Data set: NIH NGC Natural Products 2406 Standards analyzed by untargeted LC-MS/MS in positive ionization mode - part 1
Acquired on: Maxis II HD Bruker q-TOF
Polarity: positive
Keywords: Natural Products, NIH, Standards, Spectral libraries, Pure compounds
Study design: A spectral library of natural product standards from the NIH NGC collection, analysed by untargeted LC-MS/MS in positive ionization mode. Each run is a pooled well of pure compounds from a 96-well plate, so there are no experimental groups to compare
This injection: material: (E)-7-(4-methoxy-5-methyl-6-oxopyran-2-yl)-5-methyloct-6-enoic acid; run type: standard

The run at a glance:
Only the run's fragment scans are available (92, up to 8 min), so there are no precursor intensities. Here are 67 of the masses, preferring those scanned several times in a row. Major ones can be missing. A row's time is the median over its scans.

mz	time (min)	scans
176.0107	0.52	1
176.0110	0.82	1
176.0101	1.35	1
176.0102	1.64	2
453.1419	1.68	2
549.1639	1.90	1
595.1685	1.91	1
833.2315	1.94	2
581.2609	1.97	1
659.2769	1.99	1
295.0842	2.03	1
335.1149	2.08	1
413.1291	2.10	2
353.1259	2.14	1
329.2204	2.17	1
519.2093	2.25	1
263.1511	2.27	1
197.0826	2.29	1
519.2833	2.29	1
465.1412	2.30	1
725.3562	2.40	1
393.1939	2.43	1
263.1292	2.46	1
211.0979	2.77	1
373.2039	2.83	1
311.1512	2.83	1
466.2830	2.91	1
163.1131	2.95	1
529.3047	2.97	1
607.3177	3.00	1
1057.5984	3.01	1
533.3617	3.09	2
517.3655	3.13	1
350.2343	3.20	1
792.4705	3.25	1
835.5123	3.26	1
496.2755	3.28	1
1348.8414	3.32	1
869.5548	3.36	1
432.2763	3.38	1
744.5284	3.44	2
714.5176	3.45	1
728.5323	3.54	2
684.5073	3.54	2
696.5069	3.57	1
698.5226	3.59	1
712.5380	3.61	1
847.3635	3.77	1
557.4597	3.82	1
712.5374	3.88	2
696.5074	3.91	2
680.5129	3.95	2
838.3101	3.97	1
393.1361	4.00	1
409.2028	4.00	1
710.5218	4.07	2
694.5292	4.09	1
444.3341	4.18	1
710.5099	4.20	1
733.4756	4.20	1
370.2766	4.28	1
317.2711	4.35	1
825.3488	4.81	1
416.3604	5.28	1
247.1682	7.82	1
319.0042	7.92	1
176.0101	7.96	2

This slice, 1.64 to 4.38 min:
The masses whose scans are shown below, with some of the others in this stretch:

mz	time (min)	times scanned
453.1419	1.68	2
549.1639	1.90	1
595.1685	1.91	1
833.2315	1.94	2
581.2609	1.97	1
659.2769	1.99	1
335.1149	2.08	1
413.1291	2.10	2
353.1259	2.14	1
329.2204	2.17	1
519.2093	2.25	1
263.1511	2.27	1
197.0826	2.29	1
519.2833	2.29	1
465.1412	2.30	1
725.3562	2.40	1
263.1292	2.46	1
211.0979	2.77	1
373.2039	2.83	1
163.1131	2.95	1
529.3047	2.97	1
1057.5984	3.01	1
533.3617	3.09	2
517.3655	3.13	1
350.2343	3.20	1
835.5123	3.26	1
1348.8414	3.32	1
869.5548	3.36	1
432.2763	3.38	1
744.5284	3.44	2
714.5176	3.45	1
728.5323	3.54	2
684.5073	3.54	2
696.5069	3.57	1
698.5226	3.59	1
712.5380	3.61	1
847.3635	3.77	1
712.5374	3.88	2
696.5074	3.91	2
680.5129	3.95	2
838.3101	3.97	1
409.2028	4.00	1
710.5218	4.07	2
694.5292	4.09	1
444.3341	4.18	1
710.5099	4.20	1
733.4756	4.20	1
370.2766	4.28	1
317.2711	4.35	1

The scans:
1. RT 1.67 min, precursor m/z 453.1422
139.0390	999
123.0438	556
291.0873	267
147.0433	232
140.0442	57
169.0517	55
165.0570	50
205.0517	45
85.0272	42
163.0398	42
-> C21H25O11+; most likely C21H24O11 as [M+H]+. No structure assigned. Class: Flavonoids.
Peaks: 85.0272 C4H5O2+; 123.0438 C7H7O2+; 139.0390 C7H7O3+; 147.0433 C9H7O2+; 163.0398 C9H7O3+; 205.0517 C11H9O4+; 291.0873 C15H15O6+
Ranked candidates for C21H24O11 [M+H]+: Catechin 7-O-glucopyranoside, OCC1OC(Oc2cc(O)c3c(c2)OC(c2ccc(O)c(O)c2)C(O)C3)C(O)C(O)C1O (0.50); Catechin-5-O-glucoside, OCC1OC(Oc2cc(O)cc3c2CC(O)C(c2ccc(O)c(O)c2)O3)C(O)C(O)C1O (0.17); Catechin 4'-O-glucopyranoside, OCC1OC(Oc2ccc(C3Oc4cc(O)cc(O)c4CC3O)cc2O)C(O)C(O)C1O (0.07); Catechin 3'-glucoside, OCC1OC(Oc2cc(C3Oc4cc(O)cc(O)c4CC3O)ccc2O)C(O)C(O)C1O (0.05); none of these (0.21)

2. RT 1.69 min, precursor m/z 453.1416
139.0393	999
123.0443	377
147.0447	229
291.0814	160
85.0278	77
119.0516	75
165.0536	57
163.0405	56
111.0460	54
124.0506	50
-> C21H25O11+; most likely C21H24O11 as [M+H]+. No structure assigned.
Peaks: 85.0278 C4H5O2+; 111.0460 C6H7O2+; 123.0443 C7H7O2+; 139.0393 C7H7O3+; 147.0447 C9H7O2+; 163.0405 C9H7O3+; 165.0536 C9H9O3+
Ranked candidates for C21H24O11 [M+H]+: Catechin 7-O-glucopyranoside, OCC1OC(Oc2cc(O)c3c(c2)OC(c2ccc(O)c(O)c2)C(O)C3)C(O)C(O)C1O (0.50); Catechin-5-O-glucoside, OCC1OC(Oc2cc(O)cc3c2CC(O)C(c2ccc(O)c(O)c2)O3)C(O)C(O)C1O (0.17); Catechin 4'-O-glucopyranoside, OCC1OC(Oc2ccc(C3Oc4cc(O)cc(O)c4CC3O)cc2O)C(O)C(O)C1O (0.07); Catechin 3'-glucoside, OCC1OC(Oc2cc(C3Oc4cc(O)cc(O)c4CC3O)ccc2O)C(O)C(O)C1O (0.05); none of these (0.21)

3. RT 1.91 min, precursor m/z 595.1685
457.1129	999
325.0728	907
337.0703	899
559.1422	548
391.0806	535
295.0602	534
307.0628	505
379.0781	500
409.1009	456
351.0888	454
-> Ion formula C27H31O15+; adduct and structure open.
Peaks: 295.0602 C17H11O5+; 337.0703 C19H13O6+; 409.1009 C15H21O13+; 457.1129 C23H21O10+; 559.1422 C27H27O13+

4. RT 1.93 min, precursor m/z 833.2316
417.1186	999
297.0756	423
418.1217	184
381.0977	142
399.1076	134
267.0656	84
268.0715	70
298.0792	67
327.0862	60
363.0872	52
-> Ion formula C42H41O18+; adduct and structure open.
Peaks: 267.0656 C16H11O4+; 297.0756 C17H13O5+; 327.0862 C18H15O6+; 363.0872 C21H15O6+; 381.0977 C21H17O7+; 399.1076 C21H19O8+; 417.1186 C21H21O9+

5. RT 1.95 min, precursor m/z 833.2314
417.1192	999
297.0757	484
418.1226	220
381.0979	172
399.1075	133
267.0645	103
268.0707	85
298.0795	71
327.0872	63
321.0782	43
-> Ion formula C42H41O18+; adduct and structure open.
Peaks: 267.0645 C16H11O4+; 297.0757 C17H13O5+; 327.0872 C18H15O6+; 381.0979 C21H17O7+; 399.1075 C21H19O8+

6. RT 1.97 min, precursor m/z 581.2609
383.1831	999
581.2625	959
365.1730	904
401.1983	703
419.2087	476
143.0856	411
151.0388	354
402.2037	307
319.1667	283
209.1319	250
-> [M+H]+ of C29H40O12; a weak lead is CC12CCC3C(CCC4(OC5OC(CO)C(O)C(O)C5O)C5OC5CCC34O)C1(O)CC(O)C2c1ccc(=O)oc1 or something close to it.
Peaks: 143.0856 C11H11+; 151.0388 C8H7O3+; 209.1319 C16H17+; 319.1667 C22H23O2+; 383.1831 C23H27O5+; 401.1983 C23H29O6+; 419.2087 C23H31O7+; 581.2625 C29H41O12+ (precursor)

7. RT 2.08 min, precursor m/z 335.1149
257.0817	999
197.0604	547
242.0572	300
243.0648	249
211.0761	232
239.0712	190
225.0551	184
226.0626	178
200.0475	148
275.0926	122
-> Best ion formula, uncertain: C17H19O7+.
Peaks: 197.0604 C13H9O2+; 211.0761 C14H11O2+; 225.0551 C14H9O3+; 239.0712 C15H11O3+; 243.0648 C14H11O4+; 257.0817 C15H13O4+; 275.0926 C15H15O5+
Ranked candidates for C17H18O7 [M+H]+: altenuene-2-acetoxy ester, COc1cc(O)c2c(c1)C1=CC(OC(C)=O)C(O)CC1(C)OC2=O (0.40); altenuene-3-acetoxy ester, COc1cc(O)c2c(c1)C1=CC(O)C(OC(C)=O)CC1(C)OC2=O (0.08); none of these (0.52)

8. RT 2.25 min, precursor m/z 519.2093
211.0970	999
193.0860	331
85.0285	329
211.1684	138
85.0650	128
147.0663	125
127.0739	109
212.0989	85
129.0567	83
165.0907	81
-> Best ion formula, uncertain: C23H35O13+.
Peaks: 85.0285 C4H5O2+; 85.0650 C5H9O+; 127.0739 C7H11O2+; 147.0663 C6H11O4+; 165.0907 C10H13O2+; 193.0860 C11H13O3+; 211.0970 C11H15O4+; 211.1684 C13H23O2+

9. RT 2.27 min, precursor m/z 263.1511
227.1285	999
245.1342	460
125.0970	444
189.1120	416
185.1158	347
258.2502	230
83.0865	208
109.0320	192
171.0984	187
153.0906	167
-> Best ion formula, uncertain: C12H23O6+.
Peaks: 83.0865 C6H11+; 125.0970 C8H13O+; 153.0906 C9H13O2+; 185.1158 C10H17O3+; 189.1120 C9H17O4+; 227.1285 C12H19O4+

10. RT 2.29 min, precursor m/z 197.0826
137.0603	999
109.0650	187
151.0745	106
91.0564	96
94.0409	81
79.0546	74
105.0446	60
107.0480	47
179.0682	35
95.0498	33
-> C10H13O4+; most likely C10H12O4 as [M+H]+. No structure assigned.
Peaks: 79.0546 C6H7+; 107.0480 C7H7O+; 109.0650 C7H9O+; 137.0603 C8H9O2+; 151.0745 C9H11O2+

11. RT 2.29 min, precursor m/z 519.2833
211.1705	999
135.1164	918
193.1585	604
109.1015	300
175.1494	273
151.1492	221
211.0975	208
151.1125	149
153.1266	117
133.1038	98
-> C25H43O11+; most likely C25H42O11 as [M+H]+. No structure assigned. Class: Fatty Acyls.
Peaks: 109.1015 C8H13+; 135.1164 C10H15+; 151.1125 C10H15O+; 151.1492 C11H19+; 153.1266 C10H17O+; 175.1494 C13H19+; 193.1585 C13H21O+; 211.0975 C11H15O4+; 211.1705 C13H23O2+

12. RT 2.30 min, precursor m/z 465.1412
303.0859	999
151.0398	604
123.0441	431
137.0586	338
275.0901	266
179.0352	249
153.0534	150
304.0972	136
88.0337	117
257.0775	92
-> C22H25O11+; most likely C22H24O11 as [M+H]+. No structure assigned.
Peaks: 123.0441 C7H7O2+; 137.0586 C8H9O2+; 151.0398 C8H7O3+; 153.0534 C8H9O3+; 179.0352 C9H7O4+; 275.0901 C15H15O5+; 303.0859 C16H15O6+

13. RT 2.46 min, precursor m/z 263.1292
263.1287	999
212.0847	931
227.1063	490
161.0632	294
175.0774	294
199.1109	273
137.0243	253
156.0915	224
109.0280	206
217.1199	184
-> C15H19O4+; most likely C15H18O4 as [M+H]+. No structure assigned.
Peaks: 109.0280 C6H5O2+; 137.0243 C7H5O3+; 175.0774 C11H11O2+; 199.1109 C14H15O+; 217.1199 C14H17O2+; 227.1063 C15H15O2+; 263.1287 C15H19O4+ (precursor)
Ranked candidates for C15H18O4 [M+H]+: Cc1coc2c1C(=O)C1C(C)CCC(O)C1(C)C2=O (0.10); none of these (0.90)

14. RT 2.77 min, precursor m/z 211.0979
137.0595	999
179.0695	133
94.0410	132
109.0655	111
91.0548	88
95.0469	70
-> C11H15O4+; most likely C11H14O4 as [M+H]+. No structure assigned.
Peaks: 91.0548 C7H7+; 109.0655 C7H9O+; 137.0595 C8H9O2+; 179.0695 C10H11O3+
Ranked candidates for C11H14O4 [M+H]+: COC(=O)CCc1ccc(O)c(OC)c1 (0.49); none of these (0.51)

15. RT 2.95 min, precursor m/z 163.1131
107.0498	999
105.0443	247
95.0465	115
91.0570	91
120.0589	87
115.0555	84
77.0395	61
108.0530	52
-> Ion formula C11H15O+; adduct and structure open.
Peaks: 77.0395 C6H5+; 107.0498 C7H7O+; 115.0555 C9H7+

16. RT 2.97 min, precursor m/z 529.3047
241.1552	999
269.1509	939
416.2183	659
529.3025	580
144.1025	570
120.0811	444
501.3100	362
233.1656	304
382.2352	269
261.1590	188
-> C28H41N4O6+; most likely C28H40N4O6 as [M+H]+. No structure assigned. Class: Carboxylic acids and derivatives.
Peaks: 120.0811 C8H10N+; 144.1025 C7H14NO2+; 233.1656 C14H21N2O+; 241.1552 C12H21N2O3+; 261.1590 C15H21N2O2+; 501.3100 C27H41N4O5+; 529.3025 C28H41N4O6+ (precursor)

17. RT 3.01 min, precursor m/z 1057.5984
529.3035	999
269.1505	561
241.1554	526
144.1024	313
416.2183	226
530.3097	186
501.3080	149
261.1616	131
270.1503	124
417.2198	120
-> Comes out with scan 16, and together they fit one molecule, C28H40N4O6, as [M+H]+ there and [2M+H]+ here. So this ion is probably C56H81N8O12+.
Peaks: 144.1024 C7H14NO2+; 241.1554 C12H21N2O3+

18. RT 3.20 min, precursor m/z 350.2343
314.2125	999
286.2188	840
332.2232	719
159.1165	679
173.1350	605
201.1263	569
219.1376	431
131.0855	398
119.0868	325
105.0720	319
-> Best ion formula, uncertain: C20H32NO4+.
Peaks: 119.0868 C9H11+; 131.0855 C10H11+; 159.1165 C12H15+; 201.1263 C14H17O+; 219.1376 C14H19O2+; 286.2188 C19H28NO+; 314.2125 C20H28NO2+; 332.2232 C20H30NO3+

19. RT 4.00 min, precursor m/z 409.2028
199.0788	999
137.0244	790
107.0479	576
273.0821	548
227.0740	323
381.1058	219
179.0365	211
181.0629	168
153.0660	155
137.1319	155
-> Best ion formula, uncertain: C25H29O5+. A better scan would help confirm this. Some main peaks are unassigned, so the spectrum may be mixed.

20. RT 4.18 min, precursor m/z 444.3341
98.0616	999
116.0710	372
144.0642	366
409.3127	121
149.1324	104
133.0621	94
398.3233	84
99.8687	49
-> Best ion formula, uncertain: C24H46NO6+.
Peaks: 98.0616 C5H8NO+; 116.0710 C5H10NO2+; 144.0642 C6H10NO3+; 149.1324 C11H17+; 398.3233 C23H44NO4+
Ranked candidates for C24H45NO6 [M+H]+: CCCCCCCCCCCCCCCC(O)CC(=O)NC(CCCC(=O)O)C(=O)O (in silico) (0.12); COC(=O)C(CCCC(=O)O)NC(=O)CC(O)CCCCCCCCCCCC(C)C (0.04); none of these (0.84)

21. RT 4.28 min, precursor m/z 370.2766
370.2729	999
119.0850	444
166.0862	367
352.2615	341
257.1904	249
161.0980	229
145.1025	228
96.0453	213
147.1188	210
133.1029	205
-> Best ion formula, uncertain: C24H36NO2+.
Peaks: 96.0453 C5H6NO+; 119.0850 C9H11+; 133.1029 C10H13+; 145.1025 C11H13+; 161.0980 C11H13O+; 166.0862 C9H12NO2+; 257.1904 C18H25O+; 352.2615 C24H34NO+; 370.2729 C24H36NO2+ (precursor)

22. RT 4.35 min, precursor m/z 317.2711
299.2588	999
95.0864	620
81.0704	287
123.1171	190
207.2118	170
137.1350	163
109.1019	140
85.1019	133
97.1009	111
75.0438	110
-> [M+H]+ of MG 15:0, C18H36O4.
Peaks: 75.0438 C3H7O2+; 81.0704 C6H9+; 85.1019 C6H13+; 95.0864 C7H11+; 97.1009 C7H13+; 109.1019 C8H13+; 123.1171 C9H15+; 207.2118 C15H27+; 299.2588 C18H35O3+

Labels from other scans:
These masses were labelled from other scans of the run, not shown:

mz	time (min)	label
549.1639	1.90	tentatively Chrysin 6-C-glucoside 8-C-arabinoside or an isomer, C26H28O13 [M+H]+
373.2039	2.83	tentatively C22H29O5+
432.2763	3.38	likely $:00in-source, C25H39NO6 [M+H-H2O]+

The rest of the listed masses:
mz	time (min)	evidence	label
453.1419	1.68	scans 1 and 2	probably C21H24O11 [M+H]+
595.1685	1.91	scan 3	C27H31O15+
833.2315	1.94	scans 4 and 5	C42H41O18+
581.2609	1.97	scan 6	tentatively CC12CCC3C(CCC4(OC5OC(CO)C(O)C(O)C5O)C5OC5CCC34O)C1(O)CC(O)C2c1ccc(=O)oc1 or an isomer, C29H40O12 [M+H]+
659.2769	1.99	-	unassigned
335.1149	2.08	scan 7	tentatively C17H19O7+
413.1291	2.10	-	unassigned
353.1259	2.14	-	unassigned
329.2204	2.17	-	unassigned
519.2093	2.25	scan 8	tentatively C23H35O13+
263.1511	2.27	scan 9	tentatively C12H23O6+
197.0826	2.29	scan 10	probably C10H12O4 [M+H]+
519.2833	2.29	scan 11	probably C25H42O11 [M+H]+
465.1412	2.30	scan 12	probably C22H24O11 [M+H]+
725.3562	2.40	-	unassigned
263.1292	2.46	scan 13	probably C15H18O4 [M+H]+
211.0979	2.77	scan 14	probably C11H14O4 [M+H]+
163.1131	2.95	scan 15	C11H15O+
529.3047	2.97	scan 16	probably C28H40N4O6 [M+H]+
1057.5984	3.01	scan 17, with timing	probably [2M+H]+ of the molecule that gives 529.3047 (C28H40N4O6)
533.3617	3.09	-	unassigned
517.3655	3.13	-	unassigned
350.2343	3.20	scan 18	tentatively C20H32NO4+
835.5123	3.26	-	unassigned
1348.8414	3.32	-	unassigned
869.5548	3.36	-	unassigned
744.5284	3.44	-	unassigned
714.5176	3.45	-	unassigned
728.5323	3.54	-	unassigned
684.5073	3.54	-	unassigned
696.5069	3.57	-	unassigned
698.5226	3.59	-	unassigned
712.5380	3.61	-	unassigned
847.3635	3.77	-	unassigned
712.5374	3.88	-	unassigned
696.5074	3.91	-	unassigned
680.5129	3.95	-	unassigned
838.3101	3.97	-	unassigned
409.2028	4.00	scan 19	tentatively C25H29O5+ (the spectrum may be mixed)
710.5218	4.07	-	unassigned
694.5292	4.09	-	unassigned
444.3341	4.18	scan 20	tentatively C24H46NO6+
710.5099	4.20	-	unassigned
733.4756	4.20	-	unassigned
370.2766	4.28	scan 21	tentatively C24H36NO2+
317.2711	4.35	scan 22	MG 15:0, C18H36O4 [M+H]+

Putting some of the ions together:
- At 2.97 min, 2 masses probably come from one molecule, C28H40N4O6: 529.3047 [M+H]+ and 1057.5984 [2M+H]+.